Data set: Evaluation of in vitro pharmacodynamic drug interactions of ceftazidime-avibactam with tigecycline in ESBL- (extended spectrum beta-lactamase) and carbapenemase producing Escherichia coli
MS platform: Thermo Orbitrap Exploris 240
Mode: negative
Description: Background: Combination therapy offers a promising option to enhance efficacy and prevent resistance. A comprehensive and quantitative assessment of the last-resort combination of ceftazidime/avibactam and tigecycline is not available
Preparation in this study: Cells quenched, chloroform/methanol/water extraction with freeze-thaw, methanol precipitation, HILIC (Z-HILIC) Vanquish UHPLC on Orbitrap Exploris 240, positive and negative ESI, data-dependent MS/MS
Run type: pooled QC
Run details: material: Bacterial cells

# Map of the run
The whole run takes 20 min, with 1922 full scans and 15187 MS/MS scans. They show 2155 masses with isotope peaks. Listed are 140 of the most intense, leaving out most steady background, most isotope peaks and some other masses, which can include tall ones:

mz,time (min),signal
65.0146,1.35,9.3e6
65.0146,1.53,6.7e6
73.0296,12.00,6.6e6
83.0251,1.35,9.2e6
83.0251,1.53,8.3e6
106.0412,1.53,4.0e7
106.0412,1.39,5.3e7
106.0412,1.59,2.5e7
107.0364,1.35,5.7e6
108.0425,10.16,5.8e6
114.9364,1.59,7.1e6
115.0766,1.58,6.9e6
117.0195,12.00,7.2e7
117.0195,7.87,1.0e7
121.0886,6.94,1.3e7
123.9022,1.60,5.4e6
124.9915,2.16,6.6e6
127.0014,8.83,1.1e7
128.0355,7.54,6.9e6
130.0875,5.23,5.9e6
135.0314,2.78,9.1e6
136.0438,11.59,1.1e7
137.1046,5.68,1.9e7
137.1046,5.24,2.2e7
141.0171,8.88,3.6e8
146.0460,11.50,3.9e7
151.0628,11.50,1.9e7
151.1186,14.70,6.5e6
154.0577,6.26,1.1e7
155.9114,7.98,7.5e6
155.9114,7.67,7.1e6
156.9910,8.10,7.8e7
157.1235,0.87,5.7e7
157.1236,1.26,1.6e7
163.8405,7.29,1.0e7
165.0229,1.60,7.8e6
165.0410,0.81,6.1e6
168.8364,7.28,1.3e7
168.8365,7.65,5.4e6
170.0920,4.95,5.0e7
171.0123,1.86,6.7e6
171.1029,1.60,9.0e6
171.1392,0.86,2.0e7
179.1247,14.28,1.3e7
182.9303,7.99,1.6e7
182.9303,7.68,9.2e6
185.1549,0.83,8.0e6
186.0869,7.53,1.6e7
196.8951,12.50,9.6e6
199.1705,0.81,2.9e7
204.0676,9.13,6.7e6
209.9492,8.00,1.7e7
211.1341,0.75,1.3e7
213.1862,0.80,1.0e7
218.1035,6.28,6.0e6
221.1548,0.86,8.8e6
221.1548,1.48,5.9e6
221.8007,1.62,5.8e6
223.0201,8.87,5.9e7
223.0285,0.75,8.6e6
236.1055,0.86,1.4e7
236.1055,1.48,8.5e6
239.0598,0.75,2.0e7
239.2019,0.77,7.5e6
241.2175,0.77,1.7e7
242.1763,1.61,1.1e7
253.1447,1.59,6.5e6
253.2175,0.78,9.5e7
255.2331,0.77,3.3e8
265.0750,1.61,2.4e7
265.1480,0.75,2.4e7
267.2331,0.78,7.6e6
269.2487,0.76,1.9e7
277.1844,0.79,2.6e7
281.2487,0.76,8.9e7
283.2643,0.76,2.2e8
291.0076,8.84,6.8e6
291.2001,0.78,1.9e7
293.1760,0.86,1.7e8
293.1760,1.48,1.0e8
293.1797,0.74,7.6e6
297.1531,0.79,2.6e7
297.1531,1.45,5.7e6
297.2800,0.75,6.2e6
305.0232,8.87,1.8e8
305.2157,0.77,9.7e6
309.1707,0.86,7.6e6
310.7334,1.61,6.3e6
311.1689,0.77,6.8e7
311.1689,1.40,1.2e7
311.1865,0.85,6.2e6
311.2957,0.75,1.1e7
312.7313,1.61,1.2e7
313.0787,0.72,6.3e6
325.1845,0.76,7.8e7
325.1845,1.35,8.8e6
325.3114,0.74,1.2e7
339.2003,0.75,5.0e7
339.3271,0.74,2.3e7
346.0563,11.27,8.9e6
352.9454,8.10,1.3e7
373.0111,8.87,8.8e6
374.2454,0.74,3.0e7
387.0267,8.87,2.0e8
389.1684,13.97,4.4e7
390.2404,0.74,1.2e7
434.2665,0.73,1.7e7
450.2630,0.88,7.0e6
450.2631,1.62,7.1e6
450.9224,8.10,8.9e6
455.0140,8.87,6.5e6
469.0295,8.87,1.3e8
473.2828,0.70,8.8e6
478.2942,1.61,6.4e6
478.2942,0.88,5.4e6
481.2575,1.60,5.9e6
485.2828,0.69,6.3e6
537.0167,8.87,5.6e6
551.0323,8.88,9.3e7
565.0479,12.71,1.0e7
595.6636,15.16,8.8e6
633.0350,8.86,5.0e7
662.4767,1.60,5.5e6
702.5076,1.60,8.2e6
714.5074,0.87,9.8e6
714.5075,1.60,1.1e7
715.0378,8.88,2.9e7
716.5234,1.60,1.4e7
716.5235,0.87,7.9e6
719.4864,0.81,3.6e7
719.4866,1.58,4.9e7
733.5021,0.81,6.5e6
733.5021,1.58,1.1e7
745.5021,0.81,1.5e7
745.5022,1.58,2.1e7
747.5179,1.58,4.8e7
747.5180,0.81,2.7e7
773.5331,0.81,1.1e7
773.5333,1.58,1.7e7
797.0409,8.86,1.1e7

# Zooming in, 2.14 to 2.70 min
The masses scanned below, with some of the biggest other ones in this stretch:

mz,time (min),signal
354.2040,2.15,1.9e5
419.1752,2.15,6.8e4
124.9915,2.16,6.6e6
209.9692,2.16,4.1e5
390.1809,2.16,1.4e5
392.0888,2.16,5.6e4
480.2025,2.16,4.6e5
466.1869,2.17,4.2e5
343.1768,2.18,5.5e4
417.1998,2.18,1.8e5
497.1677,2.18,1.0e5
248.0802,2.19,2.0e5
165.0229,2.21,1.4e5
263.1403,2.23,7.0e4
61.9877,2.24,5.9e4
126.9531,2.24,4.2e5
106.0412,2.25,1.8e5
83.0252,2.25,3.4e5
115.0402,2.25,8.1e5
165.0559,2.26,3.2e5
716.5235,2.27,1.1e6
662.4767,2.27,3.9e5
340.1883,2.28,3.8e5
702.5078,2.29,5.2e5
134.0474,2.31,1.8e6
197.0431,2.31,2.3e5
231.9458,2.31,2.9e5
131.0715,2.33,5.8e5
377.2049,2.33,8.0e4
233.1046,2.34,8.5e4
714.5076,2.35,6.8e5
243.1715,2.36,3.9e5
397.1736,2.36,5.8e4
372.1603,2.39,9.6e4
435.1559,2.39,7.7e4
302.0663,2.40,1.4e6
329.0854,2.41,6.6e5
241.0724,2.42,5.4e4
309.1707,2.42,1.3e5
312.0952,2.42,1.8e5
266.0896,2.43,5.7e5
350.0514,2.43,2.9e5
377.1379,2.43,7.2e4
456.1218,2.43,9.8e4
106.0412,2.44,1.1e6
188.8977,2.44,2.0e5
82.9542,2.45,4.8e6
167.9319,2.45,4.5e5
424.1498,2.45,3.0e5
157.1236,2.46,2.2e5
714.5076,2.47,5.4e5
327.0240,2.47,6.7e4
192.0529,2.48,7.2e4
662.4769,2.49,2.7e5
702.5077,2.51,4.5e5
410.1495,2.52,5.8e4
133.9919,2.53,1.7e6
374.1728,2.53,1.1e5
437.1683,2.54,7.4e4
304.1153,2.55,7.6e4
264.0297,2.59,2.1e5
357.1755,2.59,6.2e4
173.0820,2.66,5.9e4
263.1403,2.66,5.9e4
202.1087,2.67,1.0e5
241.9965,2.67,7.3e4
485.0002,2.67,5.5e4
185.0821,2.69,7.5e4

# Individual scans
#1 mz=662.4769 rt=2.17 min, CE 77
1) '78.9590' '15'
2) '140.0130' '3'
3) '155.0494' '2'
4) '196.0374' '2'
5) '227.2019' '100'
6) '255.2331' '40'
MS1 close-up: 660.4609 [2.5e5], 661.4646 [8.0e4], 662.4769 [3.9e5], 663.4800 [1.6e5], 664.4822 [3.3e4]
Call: Fragments are those of a phosphatidylethanolamine. Mass fits PE 14:0_16:0, C35H70NO8P, as [M-H]-.
Assigned peaks:
  78.9590: O3P-
  227.2019: C14H27O2-
  255.2331: C16H31O2-

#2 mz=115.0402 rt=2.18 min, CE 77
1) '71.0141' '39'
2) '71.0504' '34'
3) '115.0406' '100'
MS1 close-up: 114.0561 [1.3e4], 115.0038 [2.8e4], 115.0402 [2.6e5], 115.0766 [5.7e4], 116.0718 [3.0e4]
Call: C5H7O3-; most likely C5H8O3 as [M-H]-. No structure assigned. Estimated probability 0.98.
Structure candidates for C5H8O3 [M-H]-, most likely first:
  Levulinic acid, CC(=O)CCC(=O)O 0.25
  3-hydroxycyclobutane-1-carboxylic acid, O=C(O)C1CC(O)C1 0.11
  5-oxopentanoate, O=CCCCC(=O)O 0.09
  none of these 0.55
Assigned peaks:
  71.0141: C3H3O2- (C2H4O lost)
  71.0504: C4H7O- (CO2 lost)
  115.0406: precursor

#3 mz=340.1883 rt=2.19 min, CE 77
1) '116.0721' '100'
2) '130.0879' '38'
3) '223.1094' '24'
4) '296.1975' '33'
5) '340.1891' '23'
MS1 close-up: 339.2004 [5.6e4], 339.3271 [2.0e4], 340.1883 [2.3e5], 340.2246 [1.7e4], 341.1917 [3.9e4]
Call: Ion formula C16H26N3O5-; adduct and structure open. Estimated probability 0.99.
Assigned peaks:
  116.0721: C5H10NO2-
  130.0879: C6H12NO2-
  223.1094: C11H15N2O3-
  296.1975: C15H26N3O3- (CO2 lost)
  340.1891: precursor

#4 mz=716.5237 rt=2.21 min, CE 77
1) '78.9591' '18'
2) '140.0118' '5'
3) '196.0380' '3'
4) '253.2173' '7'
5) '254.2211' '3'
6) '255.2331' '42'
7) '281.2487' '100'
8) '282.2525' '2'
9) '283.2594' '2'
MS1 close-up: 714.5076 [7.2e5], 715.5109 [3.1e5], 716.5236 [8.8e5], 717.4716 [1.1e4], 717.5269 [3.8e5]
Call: The fragments point to phosphatidylethanolamine: PE 16:0_18:1, C39H76NO8P, [M-H]-. Chain lengths come from the fragments; sn-positions and double-bond positions are open.
Assigned peaks:
  78.9591: O3P-
  140.0118: C2H7NO4P-
  253.2173: C16H29O2-
  255.2331: C16H31O2-
  281.2487: C18H33O2-

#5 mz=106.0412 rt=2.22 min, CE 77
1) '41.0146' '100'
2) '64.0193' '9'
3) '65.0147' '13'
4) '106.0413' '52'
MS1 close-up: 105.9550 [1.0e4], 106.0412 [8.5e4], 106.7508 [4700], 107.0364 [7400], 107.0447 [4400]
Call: Ion formula C5H4N3-; adduct and structure open. Possibly formed in the source. Estimated probability 1.00.
Assigned peaks:
  64.0193: C4H2N- (CH2N2 lost)
  65.0147: C3HN2- (C2H3N lost)
  106.0413: precursor

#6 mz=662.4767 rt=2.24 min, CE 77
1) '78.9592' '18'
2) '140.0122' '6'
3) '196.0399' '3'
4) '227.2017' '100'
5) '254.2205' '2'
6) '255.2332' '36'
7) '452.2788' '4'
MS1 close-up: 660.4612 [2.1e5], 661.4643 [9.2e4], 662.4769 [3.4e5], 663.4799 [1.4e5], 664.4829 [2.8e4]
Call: phosphatidylethanolamine; PE 14:0_16:0; C35H70NO8P; [M-H]-.
Assigned peaks:
  78.9592: O3P-
  140.0122: C2H7NO4P-
  227.2017: C14H27O2-
  255.2332: C16H31O2-
  452.2788: C21H43NO7P-

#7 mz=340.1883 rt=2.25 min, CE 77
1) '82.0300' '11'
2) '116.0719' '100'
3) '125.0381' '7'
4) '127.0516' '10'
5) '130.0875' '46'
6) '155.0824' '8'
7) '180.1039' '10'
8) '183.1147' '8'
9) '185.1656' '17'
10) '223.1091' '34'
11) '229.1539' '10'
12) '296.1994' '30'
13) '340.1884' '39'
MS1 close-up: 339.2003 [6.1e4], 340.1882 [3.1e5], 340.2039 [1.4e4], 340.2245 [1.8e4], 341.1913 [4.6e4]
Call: Ion formula C16H26N3O5-; adduct and structure open. Estimated probability 0.99.
Assigned peaks:
  82.0300: C4H4NO-
  116.0719: C5H10NO2-
  127.0516: C5H7N2O2-
  130.0875: C6H12NO2-
  155.0824: C7H11N2O2-
  180.1039: C10H14NO2-
  183.1147: C9H15N2O2-
  185.1656: C10H21N2O-
  223.1091: C11H15N2O3-
  340.1884: precursor

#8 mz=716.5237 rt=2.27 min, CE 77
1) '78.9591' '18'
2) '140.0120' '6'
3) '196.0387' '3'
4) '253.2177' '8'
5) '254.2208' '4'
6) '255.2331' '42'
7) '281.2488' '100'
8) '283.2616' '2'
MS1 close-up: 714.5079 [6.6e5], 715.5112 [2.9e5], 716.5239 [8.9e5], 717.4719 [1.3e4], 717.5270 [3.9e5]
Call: phosphatidylethanolamine; PE 16:0_18:1; C39H76NO8P; [M-H]-.
Assigned peaks:
  78.9591: O3P-
  140.0120: C2H7NO4P-
  253.2177: C16H29O2-
  255.2331: C16H31O2-
  281.2488: C18H33O2-

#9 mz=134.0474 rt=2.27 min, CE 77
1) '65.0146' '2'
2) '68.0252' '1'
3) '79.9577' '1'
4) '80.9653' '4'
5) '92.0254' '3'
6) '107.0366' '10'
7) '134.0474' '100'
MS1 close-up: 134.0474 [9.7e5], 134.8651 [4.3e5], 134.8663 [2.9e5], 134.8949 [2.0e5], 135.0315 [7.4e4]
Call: Best structure, with high confidence: Adenine, Nc1nc[nH]c2ncnc1-2 (C5H5N5, [M-H]-). Estimated probability 0.92.
Structure candidates for C5H5N5 [M-H]-, most likely first:
  Adenine, Nc1nc[nH]c2ncnc1-2 0.92
  none of these 0.08
Assigned peaks:
  65.0146: C3HN2- (C2H3N3 lost)
  92.0254: C4H2N3- (CH2N2 lost)
  107.0366: C4H3N4- (HCN lost)
  134.0474: precursor

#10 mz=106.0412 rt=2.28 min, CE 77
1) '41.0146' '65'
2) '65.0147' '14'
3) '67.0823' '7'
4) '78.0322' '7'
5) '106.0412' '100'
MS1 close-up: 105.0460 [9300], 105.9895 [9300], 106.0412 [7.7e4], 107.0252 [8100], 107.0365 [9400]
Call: Ion formula C5H4N3-; adduct and structure open. Possibly formed in the source. Estimated probability 0.96.
Assigned peaks:
  65.0147: C3HN2- (C2H3N lost)
  106.0412: precursor

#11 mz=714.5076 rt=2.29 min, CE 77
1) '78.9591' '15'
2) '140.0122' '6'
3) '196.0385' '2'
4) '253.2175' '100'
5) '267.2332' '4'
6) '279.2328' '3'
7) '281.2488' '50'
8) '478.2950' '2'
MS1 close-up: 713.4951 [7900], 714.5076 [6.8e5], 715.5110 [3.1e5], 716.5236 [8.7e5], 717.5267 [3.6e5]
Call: Lipid: PE 16:1_18:1 (C39H74NO8P, [M-H]-).
Assigned peaks:
  78.9591: O3P-
  140.0122: C2H7NO4P-
  253.2175: C16H29O2-
  267.2332: C17H31O2-
  281.2488: C18H33O2-

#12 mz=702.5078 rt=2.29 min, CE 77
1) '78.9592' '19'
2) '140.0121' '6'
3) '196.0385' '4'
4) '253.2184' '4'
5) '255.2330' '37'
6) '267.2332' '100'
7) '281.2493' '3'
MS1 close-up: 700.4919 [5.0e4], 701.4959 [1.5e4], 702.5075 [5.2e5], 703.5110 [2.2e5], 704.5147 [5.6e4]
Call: Fragments are those of a phosphatidylethanolamine. Mass fits PE 16:0_17:1, C38H74NO8P, as [M-H]-. Double-bond positions are not determined.
Assigned peaks:
  78.9592: O3P-
  140.0121: C2H7NO4P-
  255.2330: C16H31O2-
  267.2332: C17H31O2-

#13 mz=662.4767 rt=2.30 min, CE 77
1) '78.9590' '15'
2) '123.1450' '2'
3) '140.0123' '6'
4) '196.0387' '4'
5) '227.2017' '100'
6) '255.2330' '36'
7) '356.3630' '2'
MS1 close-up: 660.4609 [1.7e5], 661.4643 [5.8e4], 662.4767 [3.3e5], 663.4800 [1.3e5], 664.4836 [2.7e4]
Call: [M-H]- of PE 14:0_16:0, C35H70NO8P (rule-based lipid annotation).
Assigned peaks:
  78.9590: O3P-
  140.0123: C2H7NO4P-
  227.2017: C14H27O2-
  255.2330: C16H31O2-

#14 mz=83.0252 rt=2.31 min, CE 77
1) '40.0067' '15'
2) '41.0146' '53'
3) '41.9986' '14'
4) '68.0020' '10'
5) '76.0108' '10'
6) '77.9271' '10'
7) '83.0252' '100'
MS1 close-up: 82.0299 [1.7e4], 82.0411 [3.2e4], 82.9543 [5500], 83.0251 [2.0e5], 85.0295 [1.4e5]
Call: C3H3N2O-; most likely C3H4N2O as [M-H]-. No structure assigned. Estimated probability 0.95.
Structure candidates for C3H4N2O [M-H]-, most likely first:
  N-cyanoacetamide, CC(=O)NC#N 0.43
  none of these 0.57
Assigned peaks:
  41.9986: CNO- (C2H3N lost)
  68.0020: C2N2O-•
  83.0252: precursor

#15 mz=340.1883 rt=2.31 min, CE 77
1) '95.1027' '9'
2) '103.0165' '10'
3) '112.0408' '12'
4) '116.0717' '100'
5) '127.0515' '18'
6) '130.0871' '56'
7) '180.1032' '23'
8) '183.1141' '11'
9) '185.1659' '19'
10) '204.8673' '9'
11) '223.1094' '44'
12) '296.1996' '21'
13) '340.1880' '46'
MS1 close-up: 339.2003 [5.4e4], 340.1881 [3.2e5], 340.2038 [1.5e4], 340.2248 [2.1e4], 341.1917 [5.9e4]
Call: C16H26N3O5-; most likely C16H27N3O5 as [M-H]-. No structure assigned. Estimated probability 0.96.
Assigned peaks:
  112.0408: C5H6NO2-
  116.0717: C5H10NO2-
  127.0515: C5H7N2O2-
  130.0871: C6H12NO2-
  180.1032: C10H14NO2-
  183.1141: C9H15N2O2-
  185.1659: C10H21N2O-
  223.1094: C11H15N2O3-
  340.1880: precursor

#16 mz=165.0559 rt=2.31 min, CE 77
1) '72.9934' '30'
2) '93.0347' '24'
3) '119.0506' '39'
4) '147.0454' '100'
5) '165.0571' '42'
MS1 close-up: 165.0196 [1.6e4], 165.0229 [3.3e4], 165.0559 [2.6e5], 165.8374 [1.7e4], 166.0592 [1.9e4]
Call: Ion formula C9H9O3-; adduct and structure open. Estimated probability 1.00.
Assigned peaks:
  72.9934: C2HO3- (C7H8 lost)
  93.0347: C6H5O- (C3H4O2 lost)
  119.0506: C8H7O- (CH2O2 lost)
  147.0454: C9H7O2- (H2O lost)
  165.0571: precursor

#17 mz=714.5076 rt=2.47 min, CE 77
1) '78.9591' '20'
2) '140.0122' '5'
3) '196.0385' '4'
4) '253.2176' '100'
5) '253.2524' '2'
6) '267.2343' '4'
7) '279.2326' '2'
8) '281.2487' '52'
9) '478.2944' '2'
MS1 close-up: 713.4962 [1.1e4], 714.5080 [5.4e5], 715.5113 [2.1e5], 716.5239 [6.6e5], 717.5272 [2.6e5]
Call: PE 16:1_18:1, C39H74NO8P, [M-H]-; phosphatidylethanolamine by its class-specific fragments.
Assigned peaks:
  78.9591: O3P-
  140.0122: C2H7NO4P-
  253.2176: C16H29O2-
  281.2487: C18H33O2-

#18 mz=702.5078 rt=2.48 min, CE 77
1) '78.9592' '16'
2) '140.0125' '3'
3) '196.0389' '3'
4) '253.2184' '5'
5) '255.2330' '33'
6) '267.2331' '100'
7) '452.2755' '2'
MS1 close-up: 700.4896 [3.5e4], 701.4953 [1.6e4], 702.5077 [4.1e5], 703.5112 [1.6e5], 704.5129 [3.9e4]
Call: phosphatidylethanolamine; PE 16:0_17:1; C38H74NO8P; [M-H]-.
Assigned peaks:
  78.9592: O3P-
  253.2184: C16H29O2-
  255.2330: C16H31O2-
  267.2331: C17H31O2-

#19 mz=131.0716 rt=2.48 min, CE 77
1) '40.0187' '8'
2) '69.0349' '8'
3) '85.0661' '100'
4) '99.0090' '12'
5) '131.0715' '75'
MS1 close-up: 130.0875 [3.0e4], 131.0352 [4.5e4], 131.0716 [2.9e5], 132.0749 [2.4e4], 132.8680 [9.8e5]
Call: Ion formula C6H11O3-; adduct and structure open. Estimated probability 1.00.
Assigned peaks:
  69.0349: C4H5O- (C2H6O2 lost)
  85.0661: C5H9O- (CH2O2 lost)
  131.0715: precursor

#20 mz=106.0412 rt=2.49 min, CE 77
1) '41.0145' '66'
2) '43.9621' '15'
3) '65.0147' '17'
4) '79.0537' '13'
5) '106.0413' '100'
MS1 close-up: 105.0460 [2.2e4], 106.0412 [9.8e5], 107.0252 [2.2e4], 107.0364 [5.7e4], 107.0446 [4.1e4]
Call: C5H4N3-; most likely C5H5N3 as [M-H]-. No structure assigned. Estimated probability 0.90.
Assigned peaks:
  65.0147: C3HN2- (C2H3N lost)
  106.0413: precursor

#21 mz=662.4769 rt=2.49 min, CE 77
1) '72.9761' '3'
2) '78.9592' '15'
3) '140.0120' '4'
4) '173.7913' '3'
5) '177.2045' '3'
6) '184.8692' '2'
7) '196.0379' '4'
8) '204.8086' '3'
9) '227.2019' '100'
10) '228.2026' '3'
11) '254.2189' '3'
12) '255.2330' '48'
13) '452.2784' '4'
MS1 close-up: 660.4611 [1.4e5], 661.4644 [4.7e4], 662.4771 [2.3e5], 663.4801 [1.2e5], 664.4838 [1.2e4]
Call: Fragments are those of a phosphatidylethanolamine. Mass fits PE 14:0_16:0, C35H70NO8P, as [M-H]-.
Assigned peaks:
  78.9592: O3P-
  196.0379: C5H11NO5P-
  227.2019: C14H27O2-
  255.2330: C16H31O2-

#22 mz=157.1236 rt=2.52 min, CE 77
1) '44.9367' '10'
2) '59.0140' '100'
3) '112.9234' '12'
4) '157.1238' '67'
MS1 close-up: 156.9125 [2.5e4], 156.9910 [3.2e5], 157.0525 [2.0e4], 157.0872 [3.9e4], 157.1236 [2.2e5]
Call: C9H17O2-; most likely C9H18O2 as [M-H]-. No structure assigned. Estimated probability 0.97.
Assigned peaks:
  59.0140: C2H3O2- (C7H14 lost)
  157.1238: precursor

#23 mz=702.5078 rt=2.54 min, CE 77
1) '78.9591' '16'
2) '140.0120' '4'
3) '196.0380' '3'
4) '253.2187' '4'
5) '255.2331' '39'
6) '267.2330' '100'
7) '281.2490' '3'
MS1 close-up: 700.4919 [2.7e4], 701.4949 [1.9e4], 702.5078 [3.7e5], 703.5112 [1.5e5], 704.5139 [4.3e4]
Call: The fragments point to phosphatidylethanolamine: PE 16:0_17:1, C38H74NO8P, [M-H]-.
Assigned peaks:
  78.9591: O3P-
  140.0120: C2H7NO4P-
  255.2331: C16H31O2-
  267.2330: C17H31O2-

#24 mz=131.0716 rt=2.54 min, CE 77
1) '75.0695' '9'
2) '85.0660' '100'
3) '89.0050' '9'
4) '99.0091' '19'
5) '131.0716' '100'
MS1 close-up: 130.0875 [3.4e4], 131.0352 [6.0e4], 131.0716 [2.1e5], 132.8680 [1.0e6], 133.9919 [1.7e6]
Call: Ion formula C6H11O3-; adduct and structure open. Estimated probability 1.00.
Assigned peaks:
  85.0660: C5H9O- (CH2O2 lost)
  131.0716: precursor

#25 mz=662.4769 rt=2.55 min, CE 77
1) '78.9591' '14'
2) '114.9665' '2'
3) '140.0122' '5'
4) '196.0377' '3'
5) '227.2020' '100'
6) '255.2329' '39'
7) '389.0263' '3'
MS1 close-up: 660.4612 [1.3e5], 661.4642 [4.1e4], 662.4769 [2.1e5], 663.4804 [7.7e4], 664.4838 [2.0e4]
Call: PE 14:0_16:0, C35H70NO8P, [M-H]-; phosphatidylethanolamine by its class-specific fragments.
Assigned peaks:
  78.9591: O3P-
  140.0122: C2H7NO4P-
  227.2020: C14H27O2-
  255.2329: C16H31O2-

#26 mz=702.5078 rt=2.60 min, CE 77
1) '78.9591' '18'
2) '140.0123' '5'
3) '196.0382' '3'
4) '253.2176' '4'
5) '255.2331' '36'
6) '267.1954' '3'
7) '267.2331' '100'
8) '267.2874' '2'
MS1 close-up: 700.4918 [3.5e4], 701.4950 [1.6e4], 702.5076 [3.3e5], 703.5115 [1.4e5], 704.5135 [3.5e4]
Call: Level 3: PE 16:0_17:1 | C38H74NO8P | [M-H]-.
Assigned peaks:
  78.9591: O3P-
  140.0123: C2H7NO4P-
  253.2176: C16H29O2-
  255.2331: C16H31O2-
  267.2331: C17H31O2-

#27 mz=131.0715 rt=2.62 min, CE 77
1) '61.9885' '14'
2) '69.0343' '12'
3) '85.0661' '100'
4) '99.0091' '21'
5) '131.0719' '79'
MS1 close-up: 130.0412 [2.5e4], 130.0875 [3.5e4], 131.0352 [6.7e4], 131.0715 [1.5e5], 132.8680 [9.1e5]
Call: Ion formula C6H11O3-; adduct and structure open. Estimated probability 1.00. Class: Fatty Acyls.
Assigned peaks:
  69.0343: C4H5O- (C2H6O2 lost)
  85.0661: C5H9O- (CH2O2 lost)
  131.0719: precursor

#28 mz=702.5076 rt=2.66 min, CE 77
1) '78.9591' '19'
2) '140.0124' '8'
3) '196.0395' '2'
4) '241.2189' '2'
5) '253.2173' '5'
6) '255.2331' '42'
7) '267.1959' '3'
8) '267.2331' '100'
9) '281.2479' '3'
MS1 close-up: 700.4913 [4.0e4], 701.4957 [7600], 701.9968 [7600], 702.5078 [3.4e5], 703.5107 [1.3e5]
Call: PE 16:0_17:1, C38H74NO8P, [M-H]-; phosphatidylethanolamine by its class-specific fragments.
Assigned peaks:
  78.9591: O3P-
  140.0124: C2H7NO4P-
  253.2173: C16H29O2-
  255.2331: C16H31O2-
  267.2331: C17H31O2-

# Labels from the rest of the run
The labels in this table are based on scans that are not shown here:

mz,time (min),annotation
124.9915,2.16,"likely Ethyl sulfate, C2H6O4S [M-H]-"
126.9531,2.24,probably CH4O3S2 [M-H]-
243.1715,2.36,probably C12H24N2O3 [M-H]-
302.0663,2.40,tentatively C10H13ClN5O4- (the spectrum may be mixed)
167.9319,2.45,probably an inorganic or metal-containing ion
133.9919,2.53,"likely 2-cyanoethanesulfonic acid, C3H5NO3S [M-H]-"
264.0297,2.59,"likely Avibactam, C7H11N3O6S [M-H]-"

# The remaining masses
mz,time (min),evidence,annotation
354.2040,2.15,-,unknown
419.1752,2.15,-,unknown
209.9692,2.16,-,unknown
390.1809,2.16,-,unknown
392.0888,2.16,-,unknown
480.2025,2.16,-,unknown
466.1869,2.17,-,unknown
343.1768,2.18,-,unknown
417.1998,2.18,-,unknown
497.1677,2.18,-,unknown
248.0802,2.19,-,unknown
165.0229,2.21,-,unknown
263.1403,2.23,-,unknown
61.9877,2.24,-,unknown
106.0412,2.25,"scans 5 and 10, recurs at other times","C5H4N3- (perhaps background, or a peak's tail)"
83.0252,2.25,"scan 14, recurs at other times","probably C3H4N2O [M-H]- (perhaps background, or a peak's tail)"
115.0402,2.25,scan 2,probably C5H8O3 [M-H]-
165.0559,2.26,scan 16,C9H9O3-
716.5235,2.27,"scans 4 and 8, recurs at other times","PE 16:0_18:1, C39H76NO8P [M-H]- (perhaps background, or a peak's tail)"
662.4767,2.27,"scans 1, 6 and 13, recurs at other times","PE 14:0_16:0, C35H70NO8P [M-H]- (perhaps background, or a peak's tail)"
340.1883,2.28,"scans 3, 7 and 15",probably C16H27N3O5 [M-H]-
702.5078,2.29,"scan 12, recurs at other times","PE 16:0_17:1, C38H74NO8P [M-H]- (perhaps background, or a peak's tail)"
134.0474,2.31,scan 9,"Adenine, C5H5N5 [M-H]-"
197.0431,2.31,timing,probably [M+NO3]- of the molecule that gives 134.0474 (Adenine)
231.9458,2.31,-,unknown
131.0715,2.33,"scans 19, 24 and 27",C6H11O3-
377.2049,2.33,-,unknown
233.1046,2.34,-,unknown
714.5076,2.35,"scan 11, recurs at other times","PE 16:1_18:1, C39H74NO8P [M-H]- (perhaps background, or a peak's tail)"
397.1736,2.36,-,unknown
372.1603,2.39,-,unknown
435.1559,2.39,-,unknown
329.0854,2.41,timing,probably [M+NO3]- of the molecule that gives 302.0663 (tentatively C10H13N5O4)
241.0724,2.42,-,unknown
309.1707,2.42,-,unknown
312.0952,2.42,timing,probably [M+HCOO]- of the molecule that gives 302.0663 (tentatively C10H13N5O4)
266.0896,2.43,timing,probably [M-H]- of the molecule that gives 302.0663 (tentatively C10H13N5O4)
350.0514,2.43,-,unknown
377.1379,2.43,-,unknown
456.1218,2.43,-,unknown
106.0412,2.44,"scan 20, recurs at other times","probably C5H5N3 [M-H]- (perhaps background, or a peak's tail)"
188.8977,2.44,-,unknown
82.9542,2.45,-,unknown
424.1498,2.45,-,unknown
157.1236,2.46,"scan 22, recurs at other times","probably C9H18O2 [M-H]- (perhaps background, or a peak's tail)"
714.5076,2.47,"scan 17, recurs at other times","PE 16:1_18:1, C39H74NO8P [M-H]- (perhaps background, or a peak's tail)"
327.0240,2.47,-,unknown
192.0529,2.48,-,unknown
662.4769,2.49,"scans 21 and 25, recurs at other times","PE 14:0_16:0, C35H70NO8P [M-H]- (perhaps background, or a peak's tail)"
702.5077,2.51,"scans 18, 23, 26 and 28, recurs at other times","PE 16:0_17:1, C38H74NO8P [M-H]- (perhaps background, or a peak's tail)"
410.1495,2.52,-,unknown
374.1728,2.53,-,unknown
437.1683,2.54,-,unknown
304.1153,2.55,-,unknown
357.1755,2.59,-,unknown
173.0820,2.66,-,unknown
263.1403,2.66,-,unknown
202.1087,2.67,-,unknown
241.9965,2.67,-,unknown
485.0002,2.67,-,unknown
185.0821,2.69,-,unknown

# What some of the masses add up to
- At 2.31 min, 2 masses probably come from one molecule, Adenine (C5H5N5): 134.0474 [M-H]- and 197.0431 [M+NO3]-.
- At 2.40 min, 4 masses probably come from one molecule, C10H13N5O4: 302.0663 [M+Cl]-, 266.0896 [M-H]-, 312.0952 [M+HCOO]- and 329.0854 [M+NO3]-.